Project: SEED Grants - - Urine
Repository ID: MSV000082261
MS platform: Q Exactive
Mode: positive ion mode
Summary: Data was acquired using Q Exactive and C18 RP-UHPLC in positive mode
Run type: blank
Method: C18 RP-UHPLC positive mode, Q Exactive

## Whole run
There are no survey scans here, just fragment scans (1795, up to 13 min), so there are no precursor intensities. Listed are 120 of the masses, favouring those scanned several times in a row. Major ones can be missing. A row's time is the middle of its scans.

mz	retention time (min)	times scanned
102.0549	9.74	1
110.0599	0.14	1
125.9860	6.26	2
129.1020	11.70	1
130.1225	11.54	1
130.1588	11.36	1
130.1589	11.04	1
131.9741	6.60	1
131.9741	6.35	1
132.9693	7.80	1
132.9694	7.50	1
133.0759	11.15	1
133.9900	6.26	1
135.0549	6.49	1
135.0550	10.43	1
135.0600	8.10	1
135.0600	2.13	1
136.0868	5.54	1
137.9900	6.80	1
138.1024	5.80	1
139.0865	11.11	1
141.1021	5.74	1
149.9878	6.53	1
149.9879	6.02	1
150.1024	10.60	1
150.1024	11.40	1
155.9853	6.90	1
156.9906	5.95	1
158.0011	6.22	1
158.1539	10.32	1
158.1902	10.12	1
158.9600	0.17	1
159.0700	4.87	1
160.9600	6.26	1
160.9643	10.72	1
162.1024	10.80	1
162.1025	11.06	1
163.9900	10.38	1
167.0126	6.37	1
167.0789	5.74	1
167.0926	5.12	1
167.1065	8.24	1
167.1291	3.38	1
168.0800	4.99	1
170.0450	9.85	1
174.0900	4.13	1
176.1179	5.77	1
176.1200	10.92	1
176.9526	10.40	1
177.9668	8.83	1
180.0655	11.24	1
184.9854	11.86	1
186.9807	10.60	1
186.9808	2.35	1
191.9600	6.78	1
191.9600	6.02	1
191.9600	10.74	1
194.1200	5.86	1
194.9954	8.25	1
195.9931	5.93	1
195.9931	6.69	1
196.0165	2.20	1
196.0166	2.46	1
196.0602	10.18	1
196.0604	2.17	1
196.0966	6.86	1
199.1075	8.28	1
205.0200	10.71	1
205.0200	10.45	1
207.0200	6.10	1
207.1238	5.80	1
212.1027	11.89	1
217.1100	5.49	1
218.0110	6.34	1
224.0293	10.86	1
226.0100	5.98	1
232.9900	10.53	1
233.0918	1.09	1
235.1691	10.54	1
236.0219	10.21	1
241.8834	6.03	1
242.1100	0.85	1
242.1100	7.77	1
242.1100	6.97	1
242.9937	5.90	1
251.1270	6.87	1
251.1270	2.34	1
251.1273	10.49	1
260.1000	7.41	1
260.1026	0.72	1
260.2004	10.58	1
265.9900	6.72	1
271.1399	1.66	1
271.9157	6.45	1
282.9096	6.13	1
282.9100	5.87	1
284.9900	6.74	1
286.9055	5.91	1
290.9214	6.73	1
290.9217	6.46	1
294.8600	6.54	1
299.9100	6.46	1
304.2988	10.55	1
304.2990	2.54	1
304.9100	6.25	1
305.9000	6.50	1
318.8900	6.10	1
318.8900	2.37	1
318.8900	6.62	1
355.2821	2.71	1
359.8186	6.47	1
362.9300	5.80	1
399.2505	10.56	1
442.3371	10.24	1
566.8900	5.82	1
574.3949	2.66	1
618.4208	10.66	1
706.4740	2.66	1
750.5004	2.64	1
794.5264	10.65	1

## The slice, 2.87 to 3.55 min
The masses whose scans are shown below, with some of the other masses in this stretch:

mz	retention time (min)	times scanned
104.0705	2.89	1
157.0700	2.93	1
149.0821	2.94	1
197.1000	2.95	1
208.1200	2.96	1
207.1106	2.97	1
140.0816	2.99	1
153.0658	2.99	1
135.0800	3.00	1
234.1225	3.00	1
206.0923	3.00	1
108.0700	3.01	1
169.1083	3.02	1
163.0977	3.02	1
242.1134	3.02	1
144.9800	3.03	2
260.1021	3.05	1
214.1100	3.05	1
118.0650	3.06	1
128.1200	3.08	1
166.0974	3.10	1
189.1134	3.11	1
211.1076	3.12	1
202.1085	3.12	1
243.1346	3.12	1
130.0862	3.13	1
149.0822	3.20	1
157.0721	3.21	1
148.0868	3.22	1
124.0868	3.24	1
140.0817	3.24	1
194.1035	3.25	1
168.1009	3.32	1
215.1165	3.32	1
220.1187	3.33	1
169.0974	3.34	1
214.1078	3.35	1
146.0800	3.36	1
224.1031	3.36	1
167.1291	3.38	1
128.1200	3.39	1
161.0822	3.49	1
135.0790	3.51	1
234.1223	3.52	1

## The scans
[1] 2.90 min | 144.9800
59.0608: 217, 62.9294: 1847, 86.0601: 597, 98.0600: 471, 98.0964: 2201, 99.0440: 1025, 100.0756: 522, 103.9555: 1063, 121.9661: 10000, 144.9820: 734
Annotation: Not annotated.

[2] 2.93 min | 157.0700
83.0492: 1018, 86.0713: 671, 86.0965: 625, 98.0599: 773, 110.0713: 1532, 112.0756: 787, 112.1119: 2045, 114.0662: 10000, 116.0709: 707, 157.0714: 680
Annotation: Likely formula C5H8N4O2 ([M+H]+, ion C5H9N4O2+).
Annotated peaks: 86.0713 C3H8N3+ (C2HNO2 lost) | 114.0662 C4H8N3O+ (HNCO lost) | 157.0714 C5H9N4O2+ (precursor)

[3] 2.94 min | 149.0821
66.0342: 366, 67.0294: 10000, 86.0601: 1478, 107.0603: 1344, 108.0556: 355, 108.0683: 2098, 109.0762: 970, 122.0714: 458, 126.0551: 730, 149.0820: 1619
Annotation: Composition C7H9N4+; not identified further.
Possible structures for C7H8N4 [M+H]+ (probability): (2,6-dimethylpyrimidin-4-yl)cyanamide, Cc1cc(NC#N)nc(C)n1, p=43% | (4,6-Dimethylpyrimidin-2-yl)cyanamide, Cc1cc(C)nc(NC#N)n1, p=12% | 5,7-dimethyl-[1,2,4]triazolo[1,5-a]pyrimidine, Cc1cc(C)n2ncnc2n1, p=9% | not listed, p=36%
Annotated peaks: 67.0294 C3H3N2+ (C4H6N2 lost) | 107.0603 C6H7N2+ (CH2N2 lost) | 108.0683 C6H8N2+• | 109.0762 C6H9N2+ (CN2 lost) | 122.0714 C6H8N3+ (HCN lost) | 149.0820 C7H9N4+ (precursor)

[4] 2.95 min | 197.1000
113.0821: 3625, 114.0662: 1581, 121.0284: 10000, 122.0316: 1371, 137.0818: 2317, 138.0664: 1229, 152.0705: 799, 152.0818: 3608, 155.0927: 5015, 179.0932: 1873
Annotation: Fragments with one fitting formula: 155.0927 C6H11N4O+, 114.0662 C4H8N3O+, 113.0821 C4H9N4+.

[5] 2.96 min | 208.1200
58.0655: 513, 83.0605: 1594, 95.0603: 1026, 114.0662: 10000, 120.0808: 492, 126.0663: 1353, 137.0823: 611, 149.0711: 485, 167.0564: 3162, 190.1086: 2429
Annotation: Likely formula C9H13N5O ([M+H]+, ion C9H14N5O+).
Annotated peaks: 58.0655 C3H8N+ | 83.0605 C4H7N2+ | 95.0603 C5H7N2+ | 114.0662 C4H8N3O+ (C5H6N2 lost) | 126.0663 C5H8N3O+ (C4H6N2 lost) | 137.0823 C6H9N4+ (C3H5NO lost) | 149.0711 C8H9N2O+ (CH5N3 lost) | 190.1086 C9H12N5+ (H2O lost)

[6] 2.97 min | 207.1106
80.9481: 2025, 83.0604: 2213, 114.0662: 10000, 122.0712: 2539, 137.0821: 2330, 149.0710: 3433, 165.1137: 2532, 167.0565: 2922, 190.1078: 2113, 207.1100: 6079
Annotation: Tentative composition C9H16N2NaO2+. Another ion of the same compound would help confirm this.

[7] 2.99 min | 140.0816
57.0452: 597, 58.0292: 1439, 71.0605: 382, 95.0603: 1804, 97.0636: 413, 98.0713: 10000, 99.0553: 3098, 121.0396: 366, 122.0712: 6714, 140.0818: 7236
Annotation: Composition C6H10N3O+; not identified further.
Annotated peaks: 57.0452 C2H5N2+ (C4H5NO lost) | 58.0292 C2H4NO+ (C4H6N2 lost) | 95.0603 C5H7N2+ (CH3NO lost) | 98.0713 C4H8N3+ (C2H2O lost) | 99.0553 C4H7N2O+ (C2H3N lost) | 122.0712 C6H8N3+ (H2O lost) | 140.0818 C6H10N3O+ (precursor)

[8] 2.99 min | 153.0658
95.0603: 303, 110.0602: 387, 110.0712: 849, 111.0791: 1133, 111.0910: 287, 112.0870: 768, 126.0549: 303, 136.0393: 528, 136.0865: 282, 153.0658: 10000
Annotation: Composition C7H9N2O2+; not identified further.

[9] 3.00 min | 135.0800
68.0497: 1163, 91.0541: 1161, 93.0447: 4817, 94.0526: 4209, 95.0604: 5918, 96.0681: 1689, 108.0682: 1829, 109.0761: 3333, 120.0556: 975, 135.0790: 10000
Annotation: Tentative composition C9H11O+. The call may need more than this one scan.

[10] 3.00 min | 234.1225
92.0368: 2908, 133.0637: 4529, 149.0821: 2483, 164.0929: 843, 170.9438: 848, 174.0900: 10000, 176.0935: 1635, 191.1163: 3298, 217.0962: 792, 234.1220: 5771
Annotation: Losses from the precursor: HNCO to 191.1163. Fragments with one fitting formula: 164.0929 C7H10N5+.

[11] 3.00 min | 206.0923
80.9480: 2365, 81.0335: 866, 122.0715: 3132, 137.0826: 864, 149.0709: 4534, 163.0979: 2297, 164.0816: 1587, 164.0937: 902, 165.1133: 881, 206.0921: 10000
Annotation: Tentative composition C10H12N3O2+.
Annotated peaks: 81.0335 C5H5O+ | 122.0715 C6H8N3+ (C4H4O2 lost) | 137.0826 C8H11NO+• | 149.0709 C8H9N2O+ (C2H3NO lost) | 164.0816 C8H10N3O+ (C2H2O lost) | 164.0937 C9H12N2O+• | 206.0921 C10H12N3O2+ (precursor)

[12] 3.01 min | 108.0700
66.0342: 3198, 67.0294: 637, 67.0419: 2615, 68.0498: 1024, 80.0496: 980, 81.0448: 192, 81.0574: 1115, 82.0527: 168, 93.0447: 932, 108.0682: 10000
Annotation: Fragments with one fitting formula: 93.0447 C5H5N2+, 81.0448 C4H5N2+, 80.0496 C5H6N+, 68.0498 C4H6N+, 67.0294 C3H3N2+, 66.0342 C4H4N+.

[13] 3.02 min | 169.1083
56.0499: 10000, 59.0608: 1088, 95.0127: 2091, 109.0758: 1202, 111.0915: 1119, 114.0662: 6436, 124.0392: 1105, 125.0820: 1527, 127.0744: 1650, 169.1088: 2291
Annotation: Composition C7H13N4O+; not identified further.
Annotated peaks: 56.0499 C3H6N+ | 59.0608 C2H7N2+ | 109.0758 C6H9N2+ (CH4N2O lost) | 111.0915 C6H11N2+ (CH2N2O lost) | 114.0662 C4H8N3O+ (C3H5N lost) | 125.0820 C5H9N4+ (C2H4O lost) | 169.1088 C7H13N4O+ (precursor)

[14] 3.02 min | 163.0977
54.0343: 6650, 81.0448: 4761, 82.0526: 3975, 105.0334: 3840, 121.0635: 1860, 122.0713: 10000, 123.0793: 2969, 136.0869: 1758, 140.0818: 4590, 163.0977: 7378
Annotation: Composition C8H11N4+; not identified further.
Annotated peaks: 54.0343 C3H4N+ | 81.0448 C4H5N2+ (C4H6N2 lost) | 121.0635 C6H7N3+• | 122.0713 C6H8N3+ (C2H3N lost) | 123.0793 C6H9N3+• | 136.0869 C7H10N3+ (HCN lost) | 163.0977 C8H11N4+ (precursor)

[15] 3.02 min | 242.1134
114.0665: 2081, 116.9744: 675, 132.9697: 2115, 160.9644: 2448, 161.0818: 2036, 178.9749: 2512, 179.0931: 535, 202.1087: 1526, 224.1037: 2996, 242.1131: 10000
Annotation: Likely inorganic or metal-containing ion. This scan alone may not settle the call.

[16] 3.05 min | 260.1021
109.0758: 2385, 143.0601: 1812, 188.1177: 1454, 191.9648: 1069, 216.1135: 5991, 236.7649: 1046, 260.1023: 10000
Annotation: Tentative formulas, best first: C13H14N3O3+, score 0.61. Top candidate: [M+H]+ of C13H13N3O3. If C13H14N3O3+: peaks explained: 216.1135 C12H14N3O+, 188.1177 C11H14N3+, 143.0601 C9H7N2+, 109.0758 C6H9N2+. Losses from the precursor: CO2 to 216.1135.

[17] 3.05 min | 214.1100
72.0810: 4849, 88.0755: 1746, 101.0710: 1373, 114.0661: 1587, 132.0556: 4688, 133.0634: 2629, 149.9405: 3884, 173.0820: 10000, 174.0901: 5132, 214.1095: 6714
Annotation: Fragments with one fitting formula: 132.0556 C7H6N3+, 72.0810 C4H10N+.

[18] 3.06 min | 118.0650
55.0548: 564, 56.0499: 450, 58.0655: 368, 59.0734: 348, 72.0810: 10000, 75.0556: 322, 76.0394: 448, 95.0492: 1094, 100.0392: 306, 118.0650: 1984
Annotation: Composition C8H8N+; not identified further. Much of the strong signal is not assigned to this ion.

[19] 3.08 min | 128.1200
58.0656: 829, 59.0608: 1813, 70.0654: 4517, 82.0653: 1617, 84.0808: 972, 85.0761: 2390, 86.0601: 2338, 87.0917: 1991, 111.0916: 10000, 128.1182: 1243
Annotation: Fragments with one fitting formula: 111.0916 C6H11N2+, 87.0917 C4H11N2+, 85.0761 C4H9N2+, 84.0808 C5H10N+, 82.0653 C5H8N+, 70.0654 C4H8N+, 59.0608 C2H7N2+, 58.0656 C3H8N+.

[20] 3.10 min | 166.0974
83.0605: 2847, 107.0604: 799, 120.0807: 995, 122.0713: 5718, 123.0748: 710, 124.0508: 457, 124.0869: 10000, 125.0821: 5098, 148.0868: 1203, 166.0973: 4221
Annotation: Likely formula C8H11N3O ([M+H]+, ion C8H12N3O+).
Possible structures for C8H11N3O [M+H]+ (probability): N-[(2-methylpyrimidin-4-yl)methyl]acetamide, CC(=O)NCc1ccnc(C)n1, p=5% | CC(=O)Cc1cnc(C)nc1N (in silico), p=5% | Cc1ncc(CCC=O)c(N)n1 (in silico), p=3% | not listed, p=87%
Annotated peaks: 83.0605 C4H7N2+ (C4H5NO lost) | 107.0604 C6H7N2+ (C2H5NO lost) | 122.0713 C6H8N3+ (C2H4O lost) | 124.0508 C5H6N3O+ (C3H6 lost) | 124.0869 C6H10N3+ (C2H2O lost) | 148.0868 C8H10N3+ (H2O lost) | 166.0973 C8H12N3O+ (precursor)

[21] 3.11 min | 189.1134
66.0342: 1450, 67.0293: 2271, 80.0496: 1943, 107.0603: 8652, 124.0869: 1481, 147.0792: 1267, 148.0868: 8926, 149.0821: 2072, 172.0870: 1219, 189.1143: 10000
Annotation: Composition C10H13N4+; not identified further.
Annotated peaks: 66.0342 C4H4N+ | 67.0293 C3H3N2+ | 80.0496 C5H6N+ | 107.0603 C6H7N2+ (C4H6N2 lost) | 124.0869 C6H10N3+ (C4H3N lost) | 147.0792 C8H9N3+• | 148.0868 C8H10N3+ (C2H3N lost) | 149.0821 C7H9N4+ (C3H4 lost) | 172.0870 C10H10N3+ (NH3 lost) | 189.1143 C10H13N4+ (precursor)

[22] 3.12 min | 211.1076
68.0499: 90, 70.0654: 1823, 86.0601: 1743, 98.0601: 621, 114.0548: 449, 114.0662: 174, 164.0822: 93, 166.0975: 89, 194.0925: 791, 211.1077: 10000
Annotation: Likely formula C10H14N2O3 ([M+H]+, ion C10H15N2O3+). Likely class: Carboxylic acids and derivatives.
Possible structures for C10H14N2O3 [M+H]+ (probability): Cyclic-Pro-hyp, O=C1C2CC(O)CN2C(=O)C2CCCN12, p=37% | not listed, p=63%
Annotated peaks: 68.0499 C4H6N+ | 70.0654 C4H8N+ | 86.0601 C4H8NO+ | 98.0601 C5H8NO+ | 114.0548 C5H8NO2+ (C5H7NO lost) | 211.1077 C10H15N2O3+ (precursor)

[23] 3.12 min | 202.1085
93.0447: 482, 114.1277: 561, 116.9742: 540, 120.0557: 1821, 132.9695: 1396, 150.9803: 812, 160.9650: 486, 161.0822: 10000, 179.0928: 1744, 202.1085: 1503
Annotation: Composition C10H12N5+; not identified further.
Annotated peaks: 93.0447 C5H5N2+ | 120.0557 C6H6N3+ (C4H6N2 lost) | 161.0822 C8H9N4+ (C2H3N lost) | 202.1085 C10H12N5+ (precursor)

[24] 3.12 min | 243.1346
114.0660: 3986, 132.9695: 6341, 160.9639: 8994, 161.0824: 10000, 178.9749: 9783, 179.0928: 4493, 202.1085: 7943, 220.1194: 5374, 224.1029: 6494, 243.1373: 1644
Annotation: Composition C12H15N6+; not identified further. Another ion of the same compound would help confirm this. Much of the strong signal is not assigned to this ion.

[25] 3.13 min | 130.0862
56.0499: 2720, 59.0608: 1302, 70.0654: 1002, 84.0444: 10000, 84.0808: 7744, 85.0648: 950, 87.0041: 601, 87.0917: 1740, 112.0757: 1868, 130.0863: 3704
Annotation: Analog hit: 5-propyloxolan-2-one | CCCC1CCC(=O)O1 | [M+H]+ | delta +0.9952 | +N -CH. Formula C6H11NO2, [M+H]+. The formula is firmer than the structure.
Annotated peaks: 56.0499 C3H6N+ (C3H6O2 lost) | 70.0654 C4H8N+ (C2H4O2 lost) | 84.0444 C4H6NO+ (C2H6O lost) | 84.0808 C5H10N+ (CH2O2 lost) | 112.0757 C6H10NO+ (H2O lost) | 130.0863 C6H12NO2+ (precursor)

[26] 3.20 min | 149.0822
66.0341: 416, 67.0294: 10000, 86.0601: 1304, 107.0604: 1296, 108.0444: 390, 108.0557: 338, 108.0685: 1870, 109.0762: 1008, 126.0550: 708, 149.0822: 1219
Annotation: Composition C7H9N4+; not identified further.
Annotated peaks: 66.0341 C4H4N+ (C3H5N3 lost) | 67.0294 C3H3N2+ (C4H6N2 lost) | 107.0604 C6H7N2+ (CH2N2 lost) | 108.0685 C6H8N2+• | 109.0762 C6H9N2+ (CN2 lost) | 149.0822 C7H9N4+ (precursor)

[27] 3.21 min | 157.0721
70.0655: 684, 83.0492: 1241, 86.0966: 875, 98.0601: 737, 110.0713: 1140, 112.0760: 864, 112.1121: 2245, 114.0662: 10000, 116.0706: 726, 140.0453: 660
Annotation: Likely formula C5H8N4O2 ([M+H]+, ion C5H9N4O2+).
Annotated peaks: 70.0655 C4H8N+ (CHN3O2 lost) | 114.0662 C4H8N3O+ (HNCO lost) | 140.0453 C5H6N3O2+ (NH3 lost)

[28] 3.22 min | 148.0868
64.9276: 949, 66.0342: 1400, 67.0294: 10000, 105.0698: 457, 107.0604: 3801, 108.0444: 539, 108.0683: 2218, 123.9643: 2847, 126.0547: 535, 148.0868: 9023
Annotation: Composition C8H10N3+; not identified further.
Annotated peaks: 66.0342 C4H4N+ (C4H6N2 lost) | 67.0294 C3H3N2+ (C5H7N lost) | 107.0604 C6H7N2+ (C2H3N lost) | 108.0683 C6H8N2+• | 148.0868 C8H10N3+ (precursor)

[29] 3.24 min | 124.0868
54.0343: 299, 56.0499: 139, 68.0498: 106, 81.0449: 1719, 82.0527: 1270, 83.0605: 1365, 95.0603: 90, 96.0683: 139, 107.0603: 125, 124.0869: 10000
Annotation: Composition C6H10N3+; not identified further.
Annotated peaks: 54.0343 C3H4N+ (C3H6N2 lost) | 56.0499 C3H6N+ (C3H4N2 lost) | 68.0498 C4H6N+ (C2H4N2 lost) | 81.0449 C4H5N2+ (C2H5N lost) | 83.0605 C4H7N2+ (C2H3N lost) | 95.0603 C5H7N2+ (CH3N lost) | 107.0603 C6H7N2+ (NH3 lost) | 124.0869 C6H10N3+ (precursor)

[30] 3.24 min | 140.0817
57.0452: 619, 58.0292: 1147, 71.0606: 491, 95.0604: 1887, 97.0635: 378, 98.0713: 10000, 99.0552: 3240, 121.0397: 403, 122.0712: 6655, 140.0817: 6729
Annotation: Composition C6H10N3O+; not identified further.
Annotated peaks: 57.0452 C2H5N2+ (C4H5NO lost) | 58.0292 C2H4NO+ (C4H6N2 lost) | 71.0606 C3H7N2+ (C3H3NO lost) | 95.0604 C5H7N2+ (CH3NO lost) | 98.0713 C4H8N3+ (C2H2O lost) | 99.0552 C4H7N2O+ (C2H3N lost) | 122.0712 C6H8N3+ (H2O lost) | 140.0817 C6H10N3O+ (precursor)

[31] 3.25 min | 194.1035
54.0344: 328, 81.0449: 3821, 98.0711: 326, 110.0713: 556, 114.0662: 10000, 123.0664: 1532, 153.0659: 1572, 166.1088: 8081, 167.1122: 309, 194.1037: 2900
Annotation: Composition C8H12N5O+; not identified further.
Annotated peaks: 81.0449 C4H5N2+ | 110.0713 C5H8N3+ (C3H4N2O lost) | 114.0662 C4H8N3O+ (C4H4N2 lost) | 123.0664 C5H7N4+ (C3H5NO lost) | 166.1088 C7H12N5+ (CO lost) | 194.1037 C8H12N5O+ (precursor)

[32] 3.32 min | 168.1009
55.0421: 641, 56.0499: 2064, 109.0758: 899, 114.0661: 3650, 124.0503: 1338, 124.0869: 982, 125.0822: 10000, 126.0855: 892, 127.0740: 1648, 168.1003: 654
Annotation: Fragments with one fitting formula: 125.0822 C5H9N4+, 124.0869 C6H10N3+, 124.0503 C5H6N3O+, 114.0661 C4H8N3O+, 109.0758 C6H9N2+, 56.0499 C3H6N+.

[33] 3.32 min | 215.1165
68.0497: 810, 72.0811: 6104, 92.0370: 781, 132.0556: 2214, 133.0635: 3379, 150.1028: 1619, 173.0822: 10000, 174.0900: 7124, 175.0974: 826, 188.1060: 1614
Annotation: Losses from the precursor: HCN to 188.1060. Fragments with one fitting formula: 72.0811 C4H10N+, 68.0497 C4H6N+.

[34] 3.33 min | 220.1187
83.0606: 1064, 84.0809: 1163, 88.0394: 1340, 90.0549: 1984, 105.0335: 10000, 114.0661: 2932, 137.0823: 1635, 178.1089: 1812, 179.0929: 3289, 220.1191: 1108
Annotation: Tentative composition C10H14N5O+. Another ion of the same compound would help confirm this.
Annotated peaks: 83.0606 C4H7N2+ | 84.0809 C5H10N+ | 105.0335 C7H5O+ | 114.0661 C4H8N3O+ | 137.0823 C6H9N4+ (C4H5NO lost) | 178.1089 C8H12N5+ (C2H2O lost) | 179.0929 C8H11N4O+ (C2H3N lost) | 220.1191 C10H14N5O+ (precursor)

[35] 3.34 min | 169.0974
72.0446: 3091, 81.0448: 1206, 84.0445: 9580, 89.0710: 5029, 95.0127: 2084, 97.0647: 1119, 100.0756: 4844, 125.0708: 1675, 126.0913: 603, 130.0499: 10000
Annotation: Likely formula C8H12N2O2 ([M+H]+, ion C8H13N2O2+).
Annotated peaks: 72.0446 C3H6NO+ (C5H7NO lost) | 81.0448 C4H5N2+ (C4H8O2 lost) | 84.0445 C4H6NO+ (C4H7NO lost) | 89.0710 C3H9N2O+ (C5H4O lost) | 95.0127 C5H3O2+ (C3H10N2 lost) | 97.0647 C6H9O+ (C2H4N2O lost) | 100.0756 C5H10NO+ (C3H3NO lost) | 125.0708 C6H9N2O+ (C2H4O lost) | 126.0913 C7H12NO+ (HNCO lost)

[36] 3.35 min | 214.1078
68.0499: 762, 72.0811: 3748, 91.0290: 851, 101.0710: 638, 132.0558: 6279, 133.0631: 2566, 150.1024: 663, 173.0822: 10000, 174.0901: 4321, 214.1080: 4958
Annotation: Composition C11H12N5+; not identified further.
Annotated peaks: 68.0499 C4H6N+ | 91.0290 C5H3N2+ | 132.0558 C7H6N3+ (C4H6N2 lost) | 133.0631 C7H7N3+• | 173.0822 C9H9N4+ (C2H3N lost) | 174.0901 C9H10N4+• | 214.1080 C11H12N5+ (precursor)

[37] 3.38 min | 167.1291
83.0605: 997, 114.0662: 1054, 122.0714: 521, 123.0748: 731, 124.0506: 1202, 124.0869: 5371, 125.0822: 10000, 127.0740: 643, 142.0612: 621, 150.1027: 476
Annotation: Composition C8H15N4+; not identified further.
Annotated peaks: 83.0605 C4H7N2+ (C4H8N2 lost) | 122.0714 C6H8N3+ (C2H7N lost) | 124.0869 C6H10N3+ (C2H5N lost) | 125.0822 C5H9N4+ (C3H6 lost) | 150.1027 C8H12N3+ (NH3 lost)

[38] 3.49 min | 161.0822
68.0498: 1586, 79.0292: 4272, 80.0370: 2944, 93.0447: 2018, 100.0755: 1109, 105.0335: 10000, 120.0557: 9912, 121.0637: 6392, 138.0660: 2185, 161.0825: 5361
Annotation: Composition C8H9N4+; not identified further.
Annotated peaks: 68.0498 C4H6N+ (C4H3N3 lost) | 79.0292 C4H3N2+ (C4H6N2 lost) | 80.0370 C4H4N2+• | 93.0447 C5H5N2+ (C3H4N2 lost) | 120.0557 C6H6N3+ (C2H3N lost) | 121.0637 C6H7N3+• | 161.0825 C8H9N4+ (precursor)

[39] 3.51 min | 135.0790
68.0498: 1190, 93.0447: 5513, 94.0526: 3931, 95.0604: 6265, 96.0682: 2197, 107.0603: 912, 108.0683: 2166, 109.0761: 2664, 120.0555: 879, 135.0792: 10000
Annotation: Losses from the precursor: HCN to 108.0683. Fragments with one fitting formula: 120.0555 C6H6N3+, 107.0603 C6H7N2+, 95.0604 C5H7N2+, 93.0447 C5H5N2+, 68.0498 C4H6N+.

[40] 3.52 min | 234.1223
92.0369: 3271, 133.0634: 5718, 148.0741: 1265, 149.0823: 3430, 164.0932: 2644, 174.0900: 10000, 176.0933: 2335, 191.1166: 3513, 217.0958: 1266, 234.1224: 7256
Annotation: Losses from the precursor: NH3 to 217.0958, HNCO to 191.1166.

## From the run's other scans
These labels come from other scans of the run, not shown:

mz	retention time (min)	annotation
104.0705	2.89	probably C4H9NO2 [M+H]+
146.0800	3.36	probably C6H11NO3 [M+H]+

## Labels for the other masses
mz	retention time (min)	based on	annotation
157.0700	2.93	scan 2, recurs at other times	probably C5H8N4O2 [M+H]+ (perhaps background, or a peak's tail)
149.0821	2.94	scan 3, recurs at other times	C7H9N4+ (perhaps background, or a peak's tail)
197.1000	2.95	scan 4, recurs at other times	no label (perhaps background, or a peak's tail)
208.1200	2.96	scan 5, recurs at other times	probably C9H13N5O [M+H]+ (perhaps background, or a peak's tail)
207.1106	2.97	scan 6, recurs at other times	tentatively C9H16N2NaO2+ (perhaps background, or a peak's tail)
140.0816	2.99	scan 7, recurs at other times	C6H10N3O+ (perhaps background, or a peak's tail)
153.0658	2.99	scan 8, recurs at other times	probably C7H9N2O2+ (perhaps background, or a peak's tail)
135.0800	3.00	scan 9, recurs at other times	tentatively C9H11O+ (perhaps background, or a peak's tail)
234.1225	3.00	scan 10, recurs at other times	no label (perhaps background, or a peak's tail)
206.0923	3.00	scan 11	tentatively C10H12N3O2+
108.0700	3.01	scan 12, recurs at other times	no label (perhaps background, or a peak's tail)
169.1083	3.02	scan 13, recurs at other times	C7H13N4O+ (perhaps background, or a peak's tail)
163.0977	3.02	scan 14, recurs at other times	C8H11N4+ (perhaps background, or a peak's tail)
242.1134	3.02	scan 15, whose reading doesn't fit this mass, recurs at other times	no label (perhaps background, or a peak's tail)
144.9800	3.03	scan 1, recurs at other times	no label (perhaps background, or a peak's tail)
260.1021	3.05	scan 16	no label
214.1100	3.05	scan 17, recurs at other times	no label (perhaps background, or a peak's tail)
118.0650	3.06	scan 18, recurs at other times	probably C8H8N+ (the spectrum may be mixed) (perhaps background, or a peak's tail)
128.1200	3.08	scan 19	no label
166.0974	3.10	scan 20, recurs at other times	probably C8H11N3O [M+H]+ (perhaps background, or a peak's tail)
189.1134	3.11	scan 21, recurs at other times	C10H13N4+ (perhaps background, or a peak's tail)
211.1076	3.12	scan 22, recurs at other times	probably C10H14N2O3 [M+H]+ (perhaps background, or a peak's tail)
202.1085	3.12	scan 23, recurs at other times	C10H12N5+ (perhaps background, or a peak's tail)
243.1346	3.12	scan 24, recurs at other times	probably C12H15N6+ (the spectrum may be mixed) (perhaps background, or a peak's tail)
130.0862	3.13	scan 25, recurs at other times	probably C6H11NO2 [M+H]+ (perhaps background, or a peak's tail)
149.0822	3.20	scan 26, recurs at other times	C7H9N4+ (perhaps background, or a peak's tail)
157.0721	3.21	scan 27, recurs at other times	probably C5H8N4O2 [M+H]+ (perhaps background, or a peak's tail)
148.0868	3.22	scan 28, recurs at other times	C8H10N3+ (perhaps background, or a peak's tail)
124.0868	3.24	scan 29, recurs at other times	C6H10N3+ (perhaps background, or a peak's tail)
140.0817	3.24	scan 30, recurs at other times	C6H10N3O+ (perhaps background, or a peak's tail)
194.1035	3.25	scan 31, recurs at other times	C8H12N5O+ (perhaps background, or a peak's tail)
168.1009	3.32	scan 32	no label
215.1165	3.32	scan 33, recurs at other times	no label (perhaps background, or a peak's tail)
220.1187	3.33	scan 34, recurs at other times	tentatively C10H14N5O+ (perhaps background, or a peak's tail)
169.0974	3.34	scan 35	probably C8H12N2O2 [M+H]+
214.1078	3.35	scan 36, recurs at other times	C11H12N5+ (perhaps background, or a peak's tail)
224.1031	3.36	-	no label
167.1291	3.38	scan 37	C8H15N4+
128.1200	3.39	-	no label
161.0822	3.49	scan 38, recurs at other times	C8H9N4+ (perhaps background, or a peak's tail)
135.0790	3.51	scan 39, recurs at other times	no label (perhaps background, or a peak's tail)
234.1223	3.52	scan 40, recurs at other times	no label (perhaps background, or a peak's tail)